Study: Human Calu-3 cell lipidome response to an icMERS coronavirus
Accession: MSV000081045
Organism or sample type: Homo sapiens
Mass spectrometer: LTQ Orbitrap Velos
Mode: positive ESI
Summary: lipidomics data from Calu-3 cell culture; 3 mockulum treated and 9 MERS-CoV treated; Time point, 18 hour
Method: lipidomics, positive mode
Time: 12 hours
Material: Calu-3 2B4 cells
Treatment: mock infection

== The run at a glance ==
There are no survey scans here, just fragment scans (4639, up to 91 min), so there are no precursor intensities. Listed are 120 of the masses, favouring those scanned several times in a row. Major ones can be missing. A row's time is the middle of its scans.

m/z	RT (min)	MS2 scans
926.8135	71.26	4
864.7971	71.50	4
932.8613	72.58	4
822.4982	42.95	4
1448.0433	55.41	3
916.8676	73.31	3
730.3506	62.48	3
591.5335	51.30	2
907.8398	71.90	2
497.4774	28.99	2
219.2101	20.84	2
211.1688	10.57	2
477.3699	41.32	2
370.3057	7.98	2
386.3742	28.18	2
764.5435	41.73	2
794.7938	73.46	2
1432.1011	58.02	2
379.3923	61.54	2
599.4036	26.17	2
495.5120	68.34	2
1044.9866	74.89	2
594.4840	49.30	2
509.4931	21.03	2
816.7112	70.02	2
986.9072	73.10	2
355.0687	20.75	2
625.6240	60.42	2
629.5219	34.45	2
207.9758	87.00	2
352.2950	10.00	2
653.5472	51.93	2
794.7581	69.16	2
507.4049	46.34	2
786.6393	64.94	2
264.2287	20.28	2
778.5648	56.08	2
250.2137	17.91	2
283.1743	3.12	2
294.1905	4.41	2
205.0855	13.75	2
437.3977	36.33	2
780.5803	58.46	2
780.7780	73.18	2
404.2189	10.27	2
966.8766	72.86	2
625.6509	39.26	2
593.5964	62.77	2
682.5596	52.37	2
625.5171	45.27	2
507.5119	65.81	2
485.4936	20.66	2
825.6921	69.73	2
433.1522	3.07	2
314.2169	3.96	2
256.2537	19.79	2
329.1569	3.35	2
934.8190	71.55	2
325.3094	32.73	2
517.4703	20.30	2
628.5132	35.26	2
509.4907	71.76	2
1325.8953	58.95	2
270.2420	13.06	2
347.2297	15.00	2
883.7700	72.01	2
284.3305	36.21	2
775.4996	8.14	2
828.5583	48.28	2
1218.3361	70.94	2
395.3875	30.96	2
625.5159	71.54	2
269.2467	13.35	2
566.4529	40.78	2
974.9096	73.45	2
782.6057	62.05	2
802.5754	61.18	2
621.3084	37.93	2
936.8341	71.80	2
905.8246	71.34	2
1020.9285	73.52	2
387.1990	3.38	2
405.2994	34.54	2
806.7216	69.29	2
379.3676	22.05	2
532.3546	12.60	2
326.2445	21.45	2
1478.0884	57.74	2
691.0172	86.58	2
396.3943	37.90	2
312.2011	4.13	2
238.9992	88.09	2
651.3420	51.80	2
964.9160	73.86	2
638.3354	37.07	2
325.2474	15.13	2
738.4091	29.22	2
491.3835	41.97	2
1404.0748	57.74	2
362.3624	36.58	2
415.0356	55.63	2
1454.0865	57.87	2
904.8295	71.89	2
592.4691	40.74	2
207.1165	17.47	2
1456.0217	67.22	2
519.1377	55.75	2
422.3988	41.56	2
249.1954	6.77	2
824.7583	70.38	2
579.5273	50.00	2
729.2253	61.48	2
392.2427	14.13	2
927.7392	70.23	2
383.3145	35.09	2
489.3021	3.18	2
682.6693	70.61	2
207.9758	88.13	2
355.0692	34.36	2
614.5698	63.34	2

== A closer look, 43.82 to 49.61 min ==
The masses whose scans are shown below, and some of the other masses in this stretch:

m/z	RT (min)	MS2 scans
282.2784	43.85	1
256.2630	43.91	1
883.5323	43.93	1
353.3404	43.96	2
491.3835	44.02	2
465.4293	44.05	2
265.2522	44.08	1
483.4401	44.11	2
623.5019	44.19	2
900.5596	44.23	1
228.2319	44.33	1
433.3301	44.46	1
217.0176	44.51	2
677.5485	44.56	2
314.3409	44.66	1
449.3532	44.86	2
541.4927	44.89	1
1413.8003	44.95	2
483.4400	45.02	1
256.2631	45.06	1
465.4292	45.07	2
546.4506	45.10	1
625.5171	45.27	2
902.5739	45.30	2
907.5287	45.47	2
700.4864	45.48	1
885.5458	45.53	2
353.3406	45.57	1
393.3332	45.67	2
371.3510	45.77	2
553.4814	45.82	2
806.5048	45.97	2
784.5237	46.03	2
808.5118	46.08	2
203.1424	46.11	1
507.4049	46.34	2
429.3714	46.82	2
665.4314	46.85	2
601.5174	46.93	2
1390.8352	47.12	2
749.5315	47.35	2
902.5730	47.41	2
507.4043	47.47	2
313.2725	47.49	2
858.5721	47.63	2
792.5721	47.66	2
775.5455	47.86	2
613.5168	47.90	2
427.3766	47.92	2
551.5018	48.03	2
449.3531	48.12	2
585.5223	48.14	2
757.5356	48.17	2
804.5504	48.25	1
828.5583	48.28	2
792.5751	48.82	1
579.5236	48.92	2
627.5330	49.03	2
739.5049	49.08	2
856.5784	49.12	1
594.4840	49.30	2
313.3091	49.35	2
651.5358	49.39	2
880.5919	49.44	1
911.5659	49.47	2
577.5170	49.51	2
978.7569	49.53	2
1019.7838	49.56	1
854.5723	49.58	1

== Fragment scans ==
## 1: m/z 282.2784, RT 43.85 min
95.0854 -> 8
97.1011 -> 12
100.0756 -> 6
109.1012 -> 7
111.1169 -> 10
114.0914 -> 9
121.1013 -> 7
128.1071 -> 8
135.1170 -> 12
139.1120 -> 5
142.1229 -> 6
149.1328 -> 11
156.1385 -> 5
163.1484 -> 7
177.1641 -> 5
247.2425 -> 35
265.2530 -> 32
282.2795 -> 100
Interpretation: Tentatively the lipid FA 18:1 amide (C18H35NO, [M+H]+). Estimated probability 0.61.
Fragment ions:
95.0854: C7H11+ (loss of C11H25NO)
97.1011: C7H13+ (loss of C11H23NO)
100.0756: C5H10NO+ (loss of C13H26)
109.1012: C8H13+ (loss of C10H23NO)
111.1169: C8H15+ (loss of C10H21NO)
114.0914: C6H12NO+ (loss of C12H24)
121.1013: C9H13+
128.1071: C7H14NO+ (loss of C11H22)
135.1170: C10H15+
139.1120: C9H15O+ (loss of C9H21N)
142.1229: C8H16NO+ (loss of C10H20)
149.1328: C11H17+
156.1385: C9H18NO+ (loss of C9H18)
247.2425: C18H31+ (loss of H2O + NH3)
265.2530: C18H33O+ (loss of NH3)
282.2795: precursor

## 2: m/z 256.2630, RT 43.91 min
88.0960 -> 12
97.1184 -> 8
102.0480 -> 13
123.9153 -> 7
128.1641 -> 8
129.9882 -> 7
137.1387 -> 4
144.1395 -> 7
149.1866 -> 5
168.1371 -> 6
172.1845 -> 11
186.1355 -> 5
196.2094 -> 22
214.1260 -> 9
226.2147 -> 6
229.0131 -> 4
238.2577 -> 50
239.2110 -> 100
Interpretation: Tentative composition C16H34NO+. Some main peaks are unassigned, so the spectrum may be mixed.

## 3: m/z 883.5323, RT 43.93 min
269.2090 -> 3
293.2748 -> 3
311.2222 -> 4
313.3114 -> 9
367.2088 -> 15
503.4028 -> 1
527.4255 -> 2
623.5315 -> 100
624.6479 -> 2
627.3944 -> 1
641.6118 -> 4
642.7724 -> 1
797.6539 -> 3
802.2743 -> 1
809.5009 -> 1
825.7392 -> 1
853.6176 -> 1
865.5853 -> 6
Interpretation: Likely the lipid PI 38:6 (C47H79O13P, [M+H]+). A better scan would help confirm this. Estimated probability 0.90.
Fragment ions:
311.2222: C18H31O4+
313.3114: C20H41O2+

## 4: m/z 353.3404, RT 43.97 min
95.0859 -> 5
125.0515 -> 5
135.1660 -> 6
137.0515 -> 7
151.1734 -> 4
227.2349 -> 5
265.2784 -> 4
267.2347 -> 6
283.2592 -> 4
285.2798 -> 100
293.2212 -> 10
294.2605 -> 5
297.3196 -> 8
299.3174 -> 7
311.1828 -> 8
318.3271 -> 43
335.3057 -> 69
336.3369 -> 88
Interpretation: Tentative composition C23H45O2+.

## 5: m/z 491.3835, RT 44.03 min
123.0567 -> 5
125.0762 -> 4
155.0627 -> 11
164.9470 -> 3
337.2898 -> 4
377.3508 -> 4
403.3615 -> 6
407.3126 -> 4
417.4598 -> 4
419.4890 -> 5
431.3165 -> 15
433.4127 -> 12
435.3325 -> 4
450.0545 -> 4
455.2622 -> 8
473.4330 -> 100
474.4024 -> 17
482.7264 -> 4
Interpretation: Tentative composition C29H51N2O4+. A better scan would help confirm this.

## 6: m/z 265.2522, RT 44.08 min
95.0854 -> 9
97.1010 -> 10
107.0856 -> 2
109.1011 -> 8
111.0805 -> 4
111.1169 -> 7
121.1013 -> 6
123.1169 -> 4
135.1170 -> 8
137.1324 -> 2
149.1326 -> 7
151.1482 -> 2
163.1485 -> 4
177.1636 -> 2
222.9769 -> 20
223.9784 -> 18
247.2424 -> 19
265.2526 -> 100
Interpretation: Ion formula C18H33O+; adduct and structure open. Estimated probability 1.00. Class: Fatty Acyls.
Fragment ions:
95.0854: C7H11+ (loss of C11H22O)
97.1010: C7H13+ (loss of C11H20O)
107.0856: C8H11+ (loss of C10H22O)
109.1011: C8H13+ (loss of C10H20O)
111.0805: C7H11O+ (loss of C11H22)
111.1169: C8H15+ (loss of C10H18O)
121.1013: C9H13+ (loss of C9H20O)
123.1169: C9H15+ (loss of C9H18O)
135.1170: C10H15+ (loss of C8H18O)
137.1324: C10H17+ (loss of C8H16O)
149.1326: C11H17+ (loss of C7H16O)
151.1482: C11H19+ (loss of C7H14O)
163.1485: C12H19+ (loss of C6H14O)
177.1636: C13H21+ (loss of C5H12O)
247.2424: C18H31+ (loss of H2O)
265.2526: precursor

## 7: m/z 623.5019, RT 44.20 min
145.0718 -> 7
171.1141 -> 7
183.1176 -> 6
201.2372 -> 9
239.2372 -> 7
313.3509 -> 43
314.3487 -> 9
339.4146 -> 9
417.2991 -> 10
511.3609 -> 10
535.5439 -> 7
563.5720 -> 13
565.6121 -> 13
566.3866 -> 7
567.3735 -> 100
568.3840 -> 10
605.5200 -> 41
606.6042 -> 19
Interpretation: Tentative composition C41H67O4+. Some main peaks are unassigned, so the spectrum may be mixed.

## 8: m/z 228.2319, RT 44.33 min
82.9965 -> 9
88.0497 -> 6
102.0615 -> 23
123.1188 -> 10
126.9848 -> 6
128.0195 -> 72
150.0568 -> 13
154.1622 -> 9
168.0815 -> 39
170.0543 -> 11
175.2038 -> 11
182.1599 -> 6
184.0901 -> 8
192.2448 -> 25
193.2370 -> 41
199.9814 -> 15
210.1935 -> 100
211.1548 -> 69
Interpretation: Tentative composition C14H30NO+. A better scan would help confirm this. Some main peaks are unassigned, so the spectrum may be mixed.

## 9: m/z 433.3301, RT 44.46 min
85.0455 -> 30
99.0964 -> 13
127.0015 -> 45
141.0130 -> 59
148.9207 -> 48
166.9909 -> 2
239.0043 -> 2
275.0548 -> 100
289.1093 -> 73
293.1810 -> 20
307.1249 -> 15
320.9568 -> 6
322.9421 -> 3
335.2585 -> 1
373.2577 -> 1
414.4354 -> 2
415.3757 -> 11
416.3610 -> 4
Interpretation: Tentative composition C27H45O4+. A better scan would help confirm this. Some main peaks are unassigned, so the spectrum may be mixed.

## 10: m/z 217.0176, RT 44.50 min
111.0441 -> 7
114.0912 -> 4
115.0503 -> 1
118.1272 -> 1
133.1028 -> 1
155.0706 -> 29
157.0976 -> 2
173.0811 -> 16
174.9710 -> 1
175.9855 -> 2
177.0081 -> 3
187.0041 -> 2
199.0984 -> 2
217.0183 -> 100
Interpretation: By mass alone: 111.0441 C6H7O2+.

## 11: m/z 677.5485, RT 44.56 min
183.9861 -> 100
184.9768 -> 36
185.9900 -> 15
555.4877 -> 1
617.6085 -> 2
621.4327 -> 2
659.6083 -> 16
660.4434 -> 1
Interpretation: Likely inorganic or metal-containing ion. A better scan would help confirm this. Estimated probability 0.78.

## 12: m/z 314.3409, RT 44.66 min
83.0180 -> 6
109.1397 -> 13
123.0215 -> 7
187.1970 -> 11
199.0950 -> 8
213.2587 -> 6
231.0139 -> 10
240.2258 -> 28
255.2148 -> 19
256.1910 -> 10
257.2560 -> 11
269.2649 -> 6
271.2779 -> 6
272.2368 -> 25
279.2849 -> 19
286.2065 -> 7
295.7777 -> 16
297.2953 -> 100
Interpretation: Tentative composition C20H44NO+. A better scan would help confirm this.

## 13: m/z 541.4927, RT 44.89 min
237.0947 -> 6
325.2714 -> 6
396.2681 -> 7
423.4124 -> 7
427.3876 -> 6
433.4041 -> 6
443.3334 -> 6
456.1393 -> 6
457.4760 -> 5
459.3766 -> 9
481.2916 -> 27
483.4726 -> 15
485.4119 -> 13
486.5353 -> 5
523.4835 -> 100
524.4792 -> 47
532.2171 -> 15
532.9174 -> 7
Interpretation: Tentative composition C32H65N2O4+.

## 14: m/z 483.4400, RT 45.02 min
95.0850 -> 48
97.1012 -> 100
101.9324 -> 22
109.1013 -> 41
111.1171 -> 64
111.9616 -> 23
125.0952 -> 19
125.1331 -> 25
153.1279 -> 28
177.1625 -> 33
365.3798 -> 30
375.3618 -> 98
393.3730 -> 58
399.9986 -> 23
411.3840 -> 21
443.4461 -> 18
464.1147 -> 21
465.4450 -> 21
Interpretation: Tentative composition C30H59O4+. Estimated probability 0.83.
Fragment ions:
95.0850: C7H11+
97.1012: C7H13+
109.1013: C8H13+
111.1171: C8H15+
125.1331: C9H17+
153.1279: C10H17O+
393.3730: C26H49O2+ (loss of C4H10O2)
411.3840: C26H51O3+ (loss of C4H8O)

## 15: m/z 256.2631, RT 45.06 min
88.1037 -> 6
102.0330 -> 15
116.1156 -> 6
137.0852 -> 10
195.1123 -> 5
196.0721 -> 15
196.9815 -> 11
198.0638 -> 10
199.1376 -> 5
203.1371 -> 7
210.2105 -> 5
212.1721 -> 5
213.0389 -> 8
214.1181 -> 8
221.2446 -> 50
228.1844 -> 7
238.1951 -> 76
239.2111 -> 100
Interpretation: Tentative composition C16H34NO+. A better scan would help confirm this. Some main peaks are unassigned, so the spectrum may be mixed.

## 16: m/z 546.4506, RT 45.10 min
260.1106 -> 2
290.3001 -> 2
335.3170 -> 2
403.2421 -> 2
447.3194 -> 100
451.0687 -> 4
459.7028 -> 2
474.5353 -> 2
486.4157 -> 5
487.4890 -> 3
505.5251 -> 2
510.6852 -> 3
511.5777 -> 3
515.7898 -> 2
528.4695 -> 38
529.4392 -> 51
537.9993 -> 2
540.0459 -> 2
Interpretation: Tentative composition C34H60NO4+. A better scan would help confirm this. Some main peaks are unassigned, so the spectrum may be mixed.

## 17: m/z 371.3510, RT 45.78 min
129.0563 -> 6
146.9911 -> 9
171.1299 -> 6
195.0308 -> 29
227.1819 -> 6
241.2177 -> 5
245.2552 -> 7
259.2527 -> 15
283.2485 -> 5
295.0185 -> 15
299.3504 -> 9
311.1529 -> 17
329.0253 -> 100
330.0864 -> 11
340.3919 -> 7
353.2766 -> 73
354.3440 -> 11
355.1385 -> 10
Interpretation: Tentative composition C23H47O3+. A better scan would help confirm this. Some main peaks are unassigned, so the spectrum may be mixed.

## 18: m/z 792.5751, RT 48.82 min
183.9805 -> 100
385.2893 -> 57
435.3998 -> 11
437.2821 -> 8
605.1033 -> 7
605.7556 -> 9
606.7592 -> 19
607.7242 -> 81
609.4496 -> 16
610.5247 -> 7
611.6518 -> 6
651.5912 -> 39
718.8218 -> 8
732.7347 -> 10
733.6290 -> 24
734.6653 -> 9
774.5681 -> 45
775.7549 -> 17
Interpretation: Tentative composition C42H83NO10P+. A better scan would help confirm this. Estimated probability 0.83.
Fragment ions:
385.2893: C29H37+
435.3998: C32H51+
609.4496: C32H66O8P+ (loss of C10H17NO2)
651.5912: C41H79O5+ (loss of CH4NO5P)
774.5681: C42H81NO9P+ (loss of H2O)

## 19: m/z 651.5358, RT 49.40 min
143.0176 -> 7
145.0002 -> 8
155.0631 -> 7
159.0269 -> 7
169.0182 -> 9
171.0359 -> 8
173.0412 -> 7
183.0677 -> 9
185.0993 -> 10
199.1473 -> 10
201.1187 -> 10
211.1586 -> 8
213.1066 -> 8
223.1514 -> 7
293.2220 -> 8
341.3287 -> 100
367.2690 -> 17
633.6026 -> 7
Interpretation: Tentative composition C43H71O4+. A better scan would help confirm this. Some main peaks are unassigned, so the spectrum may be mixed.

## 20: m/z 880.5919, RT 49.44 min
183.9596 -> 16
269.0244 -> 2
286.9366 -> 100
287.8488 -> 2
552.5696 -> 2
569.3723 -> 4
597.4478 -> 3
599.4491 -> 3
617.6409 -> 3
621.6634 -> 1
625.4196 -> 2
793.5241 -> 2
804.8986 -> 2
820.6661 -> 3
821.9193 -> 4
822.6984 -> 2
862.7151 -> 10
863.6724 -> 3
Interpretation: Tentative composition C45H87NO13P+. This ion alone may not settle the call. Some main peaks are unassigned, so the spectrum may be mixed.

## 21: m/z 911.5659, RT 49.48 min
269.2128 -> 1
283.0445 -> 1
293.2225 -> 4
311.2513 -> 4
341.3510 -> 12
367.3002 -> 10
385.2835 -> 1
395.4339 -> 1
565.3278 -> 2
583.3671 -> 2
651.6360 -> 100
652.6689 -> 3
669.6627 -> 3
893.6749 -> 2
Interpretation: Ion formula C49H84O13P+; adduct and structure open. A better scan would help confirm this. Some main peaks are unassigned, so the spectrum may be mixed.

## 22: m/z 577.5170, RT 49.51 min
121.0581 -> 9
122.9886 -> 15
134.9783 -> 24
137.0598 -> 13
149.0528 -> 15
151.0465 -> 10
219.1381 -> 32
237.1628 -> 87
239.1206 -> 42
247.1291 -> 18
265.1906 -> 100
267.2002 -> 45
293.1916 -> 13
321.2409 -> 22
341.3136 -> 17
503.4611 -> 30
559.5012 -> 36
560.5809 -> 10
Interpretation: Ion formula C37H69O4+; adduct and structure open. A better scan would help confirm this.

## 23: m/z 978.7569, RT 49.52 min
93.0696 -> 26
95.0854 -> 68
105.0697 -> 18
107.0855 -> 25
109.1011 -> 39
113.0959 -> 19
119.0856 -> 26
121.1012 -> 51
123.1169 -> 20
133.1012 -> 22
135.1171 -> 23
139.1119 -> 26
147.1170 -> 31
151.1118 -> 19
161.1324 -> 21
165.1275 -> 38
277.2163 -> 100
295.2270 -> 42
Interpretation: C57H104NO11+; most likely C57H100O11 as [M+NH4]+. No structure assigned. Estimated probability 0.76. Class: Glycerolipids.
Fragment ions:
93.0696: C7H9+
95.0854: C7H11+
105.0697: C8H9+
107.0855: C8H11+
109.1011: C8H13+
113.0959: C7H13O+
119.0856: C9H11+
121.1012: C9H13+
123.1169: C9H15+
133.1012: C10H13+
135.1171: C10H15+
139.1119: C9H15O+
147.1170: C11H15+
151.1118: C10H15O+
161.1324: C12H17+
165.1275: C11H17O+
277.2163: C18H29O2+
295.2270: C18H31O3+

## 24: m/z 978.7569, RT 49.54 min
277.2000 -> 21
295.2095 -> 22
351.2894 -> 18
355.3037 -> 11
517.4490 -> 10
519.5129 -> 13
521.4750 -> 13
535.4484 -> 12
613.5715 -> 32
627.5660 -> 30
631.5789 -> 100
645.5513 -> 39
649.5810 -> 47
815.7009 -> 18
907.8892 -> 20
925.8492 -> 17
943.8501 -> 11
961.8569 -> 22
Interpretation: Tentative composition C57H104NO11+. A better scan would help confirm this.

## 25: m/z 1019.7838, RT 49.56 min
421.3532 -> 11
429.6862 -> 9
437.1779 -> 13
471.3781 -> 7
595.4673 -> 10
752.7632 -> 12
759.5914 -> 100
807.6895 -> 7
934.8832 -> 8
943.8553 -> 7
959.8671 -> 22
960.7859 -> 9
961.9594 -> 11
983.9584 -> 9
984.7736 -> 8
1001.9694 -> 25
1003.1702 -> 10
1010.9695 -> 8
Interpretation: Tentative composition C59H107N2O11+. This ion alone may not settle the call. Estimated probability 0.72.
Fragment ions:
421.3532: C23H49O6+
437.1779: C17H29N2O11+
471.3781: C26H51N2O5+
595.4673: C34H63N2O6+
752.7632: C52H98NO+
759.5914: C45H79N2O7+
960.7859: C58H106NO9+ (loss of CHNO2)

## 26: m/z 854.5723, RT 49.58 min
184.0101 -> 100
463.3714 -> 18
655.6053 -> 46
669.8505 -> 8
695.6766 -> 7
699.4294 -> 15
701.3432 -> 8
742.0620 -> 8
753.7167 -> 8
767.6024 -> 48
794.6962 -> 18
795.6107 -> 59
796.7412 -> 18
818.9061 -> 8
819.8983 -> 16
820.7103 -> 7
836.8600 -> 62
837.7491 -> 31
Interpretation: Tentative composition C43H85NO13P+. A better scan would help confirm this.

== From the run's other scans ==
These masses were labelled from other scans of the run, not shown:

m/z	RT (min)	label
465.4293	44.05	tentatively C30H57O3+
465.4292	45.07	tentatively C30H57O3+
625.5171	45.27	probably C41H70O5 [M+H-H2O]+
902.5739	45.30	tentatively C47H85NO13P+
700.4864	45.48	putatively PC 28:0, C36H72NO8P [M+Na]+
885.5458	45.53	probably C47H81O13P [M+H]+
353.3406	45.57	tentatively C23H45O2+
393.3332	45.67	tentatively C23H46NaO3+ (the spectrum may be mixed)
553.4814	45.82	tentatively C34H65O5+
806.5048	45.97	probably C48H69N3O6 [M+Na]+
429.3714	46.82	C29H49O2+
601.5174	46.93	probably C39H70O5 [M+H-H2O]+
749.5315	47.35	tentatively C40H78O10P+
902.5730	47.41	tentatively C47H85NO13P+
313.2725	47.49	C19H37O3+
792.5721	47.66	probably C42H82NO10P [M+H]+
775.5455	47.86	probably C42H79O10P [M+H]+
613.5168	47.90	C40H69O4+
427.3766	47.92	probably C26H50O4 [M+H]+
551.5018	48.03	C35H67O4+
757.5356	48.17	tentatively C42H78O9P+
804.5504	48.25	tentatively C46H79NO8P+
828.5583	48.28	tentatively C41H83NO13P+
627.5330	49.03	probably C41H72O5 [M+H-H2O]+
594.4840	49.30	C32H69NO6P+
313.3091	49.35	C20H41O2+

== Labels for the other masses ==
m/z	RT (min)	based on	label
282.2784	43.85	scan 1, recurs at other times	tentatively FA 18:1 amide, C18H35NO [M+H]+, usually a lab contaminant (perhaps background, or a peak's tail)
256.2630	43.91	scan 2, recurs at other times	tentatively C16H34NO+ (the spectrum may be mixed) (perhaps background, or a peak's tail)
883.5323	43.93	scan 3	likely PI 38:6, C47H79O13P [M+H]+
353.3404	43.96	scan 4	tentatively C23H45O2+
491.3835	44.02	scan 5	tentatively C29H51N2O4+
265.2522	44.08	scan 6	C18H33O+
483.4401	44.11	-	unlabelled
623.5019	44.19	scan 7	tentatively C41H67O4+ (the spectrum may be mixed)
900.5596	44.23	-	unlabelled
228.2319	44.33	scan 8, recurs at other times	tentatively C14H30NO+ (the spectrum may be mixed) (perhaps background, or a peak's tail)
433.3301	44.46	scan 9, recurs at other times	tentatively C27H45O4+ (the spectrum may be mixed) (perhaps background, or a peak's tail)
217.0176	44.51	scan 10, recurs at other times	unlabelled (perhaps background, or a peak's tail)
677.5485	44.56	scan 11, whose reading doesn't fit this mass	unlabelled
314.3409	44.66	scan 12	tentatively C20H44NO+
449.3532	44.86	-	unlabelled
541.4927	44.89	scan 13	tentatively C32H65N2O4+
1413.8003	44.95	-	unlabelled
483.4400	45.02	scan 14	tentatively C30H59O4+
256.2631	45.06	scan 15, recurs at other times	tentatively C16H34NO+ (the spectrum may be mixed) (perhaps background, or a peak's tail)
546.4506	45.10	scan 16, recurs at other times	tentatively C34H60NO4+ (the spectrum may be mixed) (perhaps background, or a peak's tail)
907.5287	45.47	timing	probably [M+Na]+ of the molecule that gives 885.5458 (C47H81O13P)
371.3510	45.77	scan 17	tentatively C23H47O3+ (the spectrum may be mixed)
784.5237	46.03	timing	probably [M+H]+ of the molecule that gives 806.5048 (C48H69N3O6)
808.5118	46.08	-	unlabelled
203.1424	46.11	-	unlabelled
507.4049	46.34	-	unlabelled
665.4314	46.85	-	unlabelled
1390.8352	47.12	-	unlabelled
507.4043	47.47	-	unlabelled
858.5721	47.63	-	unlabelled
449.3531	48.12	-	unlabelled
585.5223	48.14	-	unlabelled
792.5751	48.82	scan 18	tentatively C42H83NO10P+
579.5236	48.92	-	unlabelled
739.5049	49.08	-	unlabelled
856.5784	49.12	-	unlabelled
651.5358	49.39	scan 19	tentatively C43H71O4+ (the spectrum may be mixed)
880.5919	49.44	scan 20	tentatively C45H87NO13P+ (the spectrum may be mixed)
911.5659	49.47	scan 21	probably C49H84O13P+ (the spectrum may be mixed)
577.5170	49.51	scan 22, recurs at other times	probably C37H69O4+ (perhaps background, or a peak's tail)
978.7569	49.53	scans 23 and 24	probably C57H100O11 [M+NH4]+
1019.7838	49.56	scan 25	tentatively C59H107N2O11+
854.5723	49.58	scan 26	tentatively C43H85NO13P+

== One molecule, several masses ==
- At 45.53 min, 2 masses probably come from one molecule, C47H81O13P: 885.5458 [M+H]+ and 907.5287 [M+Na]+.
- At 45.97 min, 2 masses probably come from one molecule, C48H69N3O6: 806.5048 [M+Na]+ and 784.5237 [M+H]+.